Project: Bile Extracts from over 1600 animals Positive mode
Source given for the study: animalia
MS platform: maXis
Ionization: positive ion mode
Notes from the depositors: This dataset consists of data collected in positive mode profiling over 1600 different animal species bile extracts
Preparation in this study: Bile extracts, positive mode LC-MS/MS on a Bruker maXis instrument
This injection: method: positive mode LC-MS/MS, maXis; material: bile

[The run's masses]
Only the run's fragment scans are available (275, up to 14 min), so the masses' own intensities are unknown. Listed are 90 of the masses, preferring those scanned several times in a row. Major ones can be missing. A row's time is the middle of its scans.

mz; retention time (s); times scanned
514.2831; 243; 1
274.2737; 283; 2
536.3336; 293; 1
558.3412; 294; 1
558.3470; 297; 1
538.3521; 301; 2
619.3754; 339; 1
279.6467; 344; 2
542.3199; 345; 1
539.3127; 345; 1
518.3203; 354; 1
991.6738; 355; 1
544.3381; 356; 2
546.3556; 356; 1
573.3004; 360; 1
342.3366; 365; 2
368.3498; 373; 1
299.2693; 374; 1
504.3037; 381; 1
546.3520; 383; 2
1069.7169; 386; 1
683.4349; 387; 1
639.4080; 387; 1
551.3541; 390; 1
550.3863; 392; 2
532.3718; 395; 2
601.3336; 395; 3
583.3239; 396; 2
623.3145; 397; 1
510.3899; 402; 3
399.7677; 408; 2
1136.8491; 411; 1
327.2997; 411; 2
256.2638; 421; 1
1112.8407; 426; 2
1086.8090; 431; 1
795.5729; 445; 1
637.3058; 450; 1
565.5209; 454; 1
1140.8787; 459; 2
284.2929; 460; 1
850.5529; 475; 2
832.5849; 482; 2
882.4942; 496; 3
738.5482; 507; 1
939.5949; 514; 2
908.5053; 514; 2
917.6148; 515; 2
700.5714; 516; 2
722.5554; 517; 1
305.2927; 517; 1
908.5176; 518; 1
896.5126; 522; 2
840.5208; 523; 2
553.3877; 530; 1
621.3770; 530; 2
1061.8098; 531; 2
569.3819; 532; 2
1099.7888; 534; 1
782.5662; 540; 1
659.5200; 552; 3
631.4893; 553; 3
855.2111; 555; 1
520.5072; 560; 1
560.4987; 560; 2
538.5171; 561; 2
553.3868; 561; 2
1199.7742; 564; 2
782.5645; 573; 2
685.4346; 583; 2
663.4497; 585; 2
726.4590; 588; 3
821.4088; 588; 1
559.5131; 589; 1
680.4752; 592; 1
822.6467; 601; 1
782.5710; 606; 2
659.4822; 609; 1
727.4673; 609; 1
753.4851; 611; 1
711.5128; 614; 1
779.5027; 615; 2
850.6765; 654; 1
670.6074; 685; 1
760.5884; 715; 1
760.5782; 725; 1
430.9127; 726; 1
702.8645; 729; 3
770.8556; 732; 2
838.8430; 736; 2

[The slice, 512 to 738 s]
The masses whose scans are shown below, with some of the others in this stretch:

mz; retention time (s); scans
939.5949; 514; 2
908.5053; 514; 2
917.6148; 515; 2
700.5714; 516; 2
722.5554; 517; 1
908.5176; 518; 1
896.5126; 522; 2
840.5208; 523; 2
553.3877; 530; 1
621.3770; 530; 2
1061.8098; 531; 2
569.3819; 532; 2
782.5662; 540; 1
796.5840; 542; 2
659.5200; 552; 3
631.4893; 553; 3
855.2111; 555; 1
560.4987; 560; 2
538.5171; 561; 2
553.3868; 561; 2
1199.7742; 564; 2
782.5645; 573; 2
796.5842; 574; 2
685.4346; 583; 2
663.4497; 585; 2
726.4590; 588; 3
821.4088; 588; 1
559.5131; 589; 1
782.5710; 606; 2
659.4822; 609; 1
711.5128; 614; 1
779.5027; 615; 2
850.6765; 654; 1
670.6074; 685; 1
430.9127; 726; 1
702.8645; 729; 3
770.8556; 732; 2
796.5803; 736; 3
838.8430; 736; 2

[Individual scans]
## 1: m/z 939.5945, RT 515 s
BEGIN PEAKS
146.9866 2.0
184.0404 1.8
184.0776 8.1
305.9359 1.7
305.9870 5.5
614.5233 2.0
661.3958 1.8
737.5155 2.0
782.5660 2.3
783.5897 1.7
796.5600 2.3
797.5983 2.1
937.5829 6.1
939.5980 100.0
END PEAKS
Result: Tentative composition C51H88O13P+. This scan alone may not settle the call. Confidence 0.71.

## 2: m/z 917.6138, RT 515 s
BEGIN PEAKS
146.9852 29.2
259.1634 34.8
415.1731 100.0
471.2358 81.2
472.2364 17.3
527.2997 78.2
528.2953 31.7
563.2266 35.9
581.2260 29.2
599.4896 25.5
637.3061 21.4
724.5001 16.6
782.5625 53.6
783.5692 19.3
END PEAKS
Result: [M+H]+ of C56H84O10; best candidate, uncertain: CC(C)(C)c1cc(CCC(=O)OCC(CO)(COC(=O)CCc2cc(C(C)(C)C)c(O)c(C(C)(C)C)c2)COC(=O)CCc2cc(C(C)(C)C)c(O)c(C(C)(C)C)c2)cc(C(C)(C)C)c1O. This scan alone may not settle the call. Confidence 0.68.
Ranked candidates for C56H84O10 [M+H]+: CC(C)(C)c1cc(CCC(=O)OCC(CO)(COC(=O)CCc2cc(C(C)(C)C)c(O)c(C(C)(C)C)c2)COC(=O)CCc2cc(C(C)(C)C)c(O)c(C(C)(C)C)c2)cc(C(C)(C)C)c1O 0.68; other 0.32
Annotated peaks: 415.1731 = C23H27O7+; 471.2358 = C27H35O7+; 527.2997 = C31H43O7+; 563.2266 = C32H35O9+; 599.4896 = C35H67O7+

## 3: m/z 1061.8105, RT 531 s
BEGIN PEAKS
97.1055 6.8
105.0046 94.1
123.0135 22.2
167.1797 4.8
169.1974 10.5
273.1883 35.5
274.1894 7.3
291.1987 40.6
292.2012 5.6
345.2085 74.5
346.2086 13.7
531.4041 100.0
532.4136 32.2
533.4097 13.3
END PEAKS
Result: Ion formula C60H117O10S2+; adduct and structure open. This ion alone may not settle the call. Some main peaks are unassigned, so the spectrum may be mixed.

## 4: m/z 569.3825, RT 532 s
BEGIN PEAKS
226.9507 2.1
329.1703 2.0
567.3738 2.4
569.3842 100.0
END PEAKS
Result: Ion formula C33H54NaO6+; adduct and structure open. This ion alone may not settle the call.

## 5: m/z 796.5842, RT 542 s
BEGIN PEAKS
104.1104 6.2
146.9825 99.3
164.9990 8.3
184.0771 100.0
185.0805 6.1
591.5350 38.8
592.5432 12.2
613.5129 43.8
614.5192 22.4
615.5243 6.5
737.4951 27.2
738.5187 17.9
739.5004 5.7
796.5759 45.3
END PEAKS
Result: Tentative composition C45H83NO8P+.
Annotated peaks: 146.9825 = C4H4O4P+; 184.0771 = C12H10NO+; 591.5350 = C38H71O4+; 796.5759 = C45H83NO8P+ (precursor)

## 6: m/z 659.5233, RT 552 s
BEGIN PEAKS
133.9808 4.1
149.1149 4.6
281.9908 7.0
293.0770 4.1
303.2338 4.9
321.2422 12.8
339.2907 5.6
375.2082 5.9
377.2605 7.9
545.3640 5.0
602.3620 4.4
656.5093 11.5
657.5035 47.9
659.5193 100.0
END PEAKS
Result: Ion formula C39H72NaO6+; adduct and structure open. This scan alone may not settle the call.

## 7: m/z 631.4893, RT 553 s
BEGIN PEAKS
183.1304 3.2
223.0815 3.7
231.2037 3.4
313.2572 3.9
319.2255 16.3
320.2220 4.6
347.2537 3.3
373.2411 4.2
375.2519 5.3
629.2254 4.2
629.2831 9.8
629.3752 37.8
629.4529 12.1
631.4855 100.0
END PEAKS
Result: Tentative composition C37H68NaO6+. This scan alone may not settle the call.

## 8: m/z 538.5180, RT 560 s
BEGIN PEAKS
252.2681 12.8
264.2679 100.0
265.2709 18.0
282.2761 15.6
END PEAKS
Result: Lipid: Cer 18:1;O2/16:0 (C34H67NO3, [M+H]+).
Annotated peaks: 252.2681 = C17H34N+; 264.2679 = C18H34N+; 282.2761 = C18H36NO+

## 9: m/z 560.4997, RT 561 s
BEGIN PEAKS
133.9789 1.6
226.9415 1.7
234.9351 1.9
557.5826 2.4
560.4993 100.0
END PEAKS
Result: Comes out with scan 8, and together they fit one molecule, C34H67NO3, as [M+H]+ there and [M+Na]+ here. Without that clue: Tentative composition C36H66NO3+. This scan alone may not settle the call.

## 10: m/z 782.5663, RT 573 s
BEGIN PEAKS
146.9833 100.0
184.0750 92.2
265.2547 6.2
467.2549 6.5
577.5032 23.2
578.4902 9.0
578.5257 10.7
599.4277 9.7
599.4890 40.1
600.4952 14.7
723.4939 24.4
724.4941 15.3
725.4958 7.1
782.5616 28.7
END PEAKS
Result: A weak lead: PC 36:4, C44H80NO8P, [M+H]+. Confidence 0.66.
Annotated peaks: 146.9833 = C4H4O4P+; 184.0750 = C12H10NO+; 265.2547 = C18H33O+; 467.2549 = C25H40O6P+; 578.4902 = C32H69NO5P+; 723.4939 = C41H72O8P+ (C3H9N lost); 724.4941 = C40H71NO8P+ (C4H10 lost); 782.5616 = C44H81NO8P+ (precursor)

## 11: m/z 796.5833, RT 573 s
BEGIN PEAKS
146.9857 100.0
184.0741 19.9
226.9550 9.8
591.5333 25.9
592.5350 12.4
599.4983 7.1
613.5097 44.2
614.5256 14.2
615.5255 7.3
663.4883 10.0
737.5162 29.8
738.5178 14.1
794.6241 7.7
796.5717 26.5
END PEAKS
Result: Tentative composition C45H83NO8P+.
Annotated peaks: 591.5333 = C38H71O4+; 737.5162 = C42H74O8P+ (C3H9N lost)

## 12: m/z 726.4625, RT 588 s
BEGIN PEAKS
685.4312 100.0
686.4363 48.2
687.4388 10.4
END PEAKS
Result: Formula candidates: C35H68NO14+, score 0.11.

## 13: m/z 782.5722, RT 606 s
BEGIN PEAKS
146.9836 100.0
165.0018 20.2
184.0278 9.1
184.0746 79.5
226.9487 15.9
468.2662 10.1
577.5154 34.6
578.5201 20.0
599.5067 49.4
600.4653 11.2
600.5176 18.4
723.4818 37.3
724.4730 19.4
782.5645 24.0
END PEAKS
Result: Likely formula C42H82NO8P ([M+Na]+, ion C42H82NNaO8P+). Confidence 0.89. Likely class: Glycerophospholipids. This scan alone may not settle the call.
Annotated peaks: 146.9836 = C4H4O4P+; 468.2662 = C19H44NNaO8P+; 599.5067 = C39H67O4+; 782.5645 = C42H82NNaO8P+ (precursor)

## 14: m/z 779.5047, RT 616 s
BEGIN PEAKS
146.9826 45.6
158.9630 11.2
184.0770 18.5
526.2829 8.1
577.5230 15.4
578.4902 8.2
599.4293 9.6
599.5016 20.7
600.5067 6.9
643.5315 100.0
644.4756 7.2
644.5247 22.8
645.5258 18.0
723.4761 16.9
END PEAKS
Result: Tentative composition C42H77KO8P+. This ion alone may not settle the call. Confidence 0.58.
Annotated peaks: 723.4761 = C39H73KO7P+ (C3H4O lost)

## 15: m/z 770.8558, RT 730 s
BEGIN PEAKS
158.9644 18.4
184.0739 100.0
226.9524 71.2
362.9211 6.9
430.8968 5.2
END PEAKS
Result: Likely salt cluster ion. This scan alone may not settle the call. Confidence 0.88.

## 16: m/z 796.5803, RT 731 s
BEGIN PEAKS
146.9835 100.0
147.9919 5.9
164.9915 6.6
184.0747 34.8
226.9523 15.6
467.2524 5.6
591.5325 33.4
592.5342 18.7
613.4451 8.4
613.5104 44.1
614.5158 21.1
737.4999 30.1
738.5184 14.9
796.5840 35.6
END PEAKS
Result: Tentative composition C45H83NO8P+.
Annotated peaks: 146.9835 = C4H4O4P+; 467.2524 = C25H40O6P+; 591.5325 = C38H71O4+; 796.5840 = C45H83NO8P+ (precursor)

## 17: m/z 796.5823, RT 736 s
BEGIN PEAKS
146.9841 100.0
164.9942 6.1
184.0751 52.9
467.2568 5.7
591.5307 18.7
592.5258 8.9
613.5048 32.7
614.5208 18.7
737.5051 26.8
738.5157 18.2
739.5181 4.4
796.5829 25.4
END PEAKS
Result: Tentative composition C45H83NO8P+.
Annotated peaks: 146.9841 = C4H4O4P+; 164.9942 = C4H6O5P+; 184.0751 = C12H10NO+; 467.2568 = C25H40O6P+; 614.5208 = C36H73NO4P+; 737.5051 = C42H74O8P+ (C3H9N lost); 796.5829 = C45H83NO8P+ (precursor)

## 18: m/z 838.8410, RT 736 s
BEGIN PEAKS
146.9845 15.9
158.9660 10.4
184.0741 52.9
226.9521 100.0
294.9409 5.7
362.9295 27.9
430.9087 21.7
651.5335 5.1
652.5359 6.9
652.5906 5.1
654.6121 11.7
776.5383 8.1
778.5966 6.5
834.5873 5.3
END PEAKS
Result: Likely salt cluster ion. This scan alone may not settle the call. Confidence 0.88.

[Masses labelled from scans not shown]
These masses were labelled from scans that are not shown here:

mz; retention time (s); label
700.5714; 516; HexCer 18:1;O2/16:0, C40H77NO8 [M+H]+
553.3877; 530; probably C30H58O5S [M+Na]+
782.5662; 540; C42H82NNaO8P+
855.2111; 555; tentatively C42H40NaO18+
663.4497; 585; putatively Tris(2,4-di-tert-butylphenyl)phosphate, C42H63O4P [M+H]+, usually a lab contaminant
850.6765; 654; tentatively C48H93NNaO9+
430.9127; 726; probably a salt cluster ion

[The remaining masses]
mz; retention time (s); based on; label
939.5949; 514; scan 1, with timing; tentatively C51H88O13P+, though it may just be [M+Na]+ of the molecule that gives 917.6148 (C56H84O10), usually a lab contaminant
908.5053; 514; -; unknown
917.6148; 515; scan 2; tentatively CC(C)(C)c1cc(CCC(=O)OCC(CO)(COC(=O)CCc2cc(C(C)(C)C)c(O)c(C(C)(C)C)c2)COC(=O)CCc2cc(C(C)(C)C)c(O)c(C(C)(C)C)c2)cc(C(C)(C)C)c1O, C56H84O10 [M+H]+, usually a lab contaminant
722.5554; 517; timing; probably [M+Na]+ of the molecule that gives 700.5714 (HexCer 18:1;O2/16:0)
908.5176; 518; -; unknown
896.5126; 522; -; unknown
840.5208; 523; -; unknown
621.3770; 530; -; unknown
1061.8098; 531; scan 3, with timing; probably [2M+H]+ of the molecule that gives 553.3877 (C30H58O5S)
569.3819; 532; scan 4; probably C33H54NaO6+
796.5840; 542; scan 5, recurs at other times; tentatively C45H83NO8P+ (perhaps background, or a peak's tail)
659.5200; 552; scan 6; probably C39H72NaO6+
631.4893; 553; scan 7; tentatively C37H68NaO6+
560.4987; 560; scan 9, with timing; tentatively C36H66NO3+, though it may just be [M+Na]+ of the molecule that gives 538.5171 (Cer 18:1;O2/16:0)
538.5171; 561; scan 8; Cer 18:1;O2/16:0, C34H67NO3 [M+H]+
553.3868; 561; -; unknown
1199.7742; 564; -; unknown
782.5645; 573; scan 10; tentatively PC 36:4, C44H80NO8P [M+H]+
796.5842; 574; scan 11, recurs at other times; tentatively C45H83NO8P+ (perhaps background, or a peak's tail)
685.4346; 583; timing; probably [M+Na]+ of the molecule that gives 663.4497 (putatively Tris(2,4-di-tert-butylphenyl)phosphate), usually a lab contaminant
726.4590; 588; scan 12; unknown
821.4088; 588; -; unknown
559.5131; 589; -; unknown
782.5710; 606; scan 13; probably C42H82NO8P [M+Na]+
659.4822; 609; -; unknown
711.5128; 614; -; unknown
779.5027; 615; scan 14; tentatively C42H77KO8P+
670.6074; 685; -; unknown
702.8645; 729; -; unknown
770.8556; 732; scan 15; probably a salt cluster ion
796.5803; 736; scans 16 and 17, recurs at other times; tentatively C45H83NO8P+ (perhaps background, or a peak's tail)
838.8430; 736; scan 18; probably a salt cluster ion

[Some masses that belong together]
- At 516 s, 2 masses probably come from one molecule, HexCer 18:1;O2/16:0 (C40H77NO8): 700.5714 [M+H]+ and 722.5554 [M+Na]+.
- At 530 s, 2 masses probably come from one molecule, C30H58O5S: 553.3877 [M+Na]+ and 1061.8098 [2M+H]+.
- At 585 s, 2 masses probably come from one molecule, putatively Tris(2,4-di-tert-butylphenyl)phosphate (C42H63O4P), usually a lab contaminant: 663.4497 [M+H]+ and 685.4346 [M+Na]+.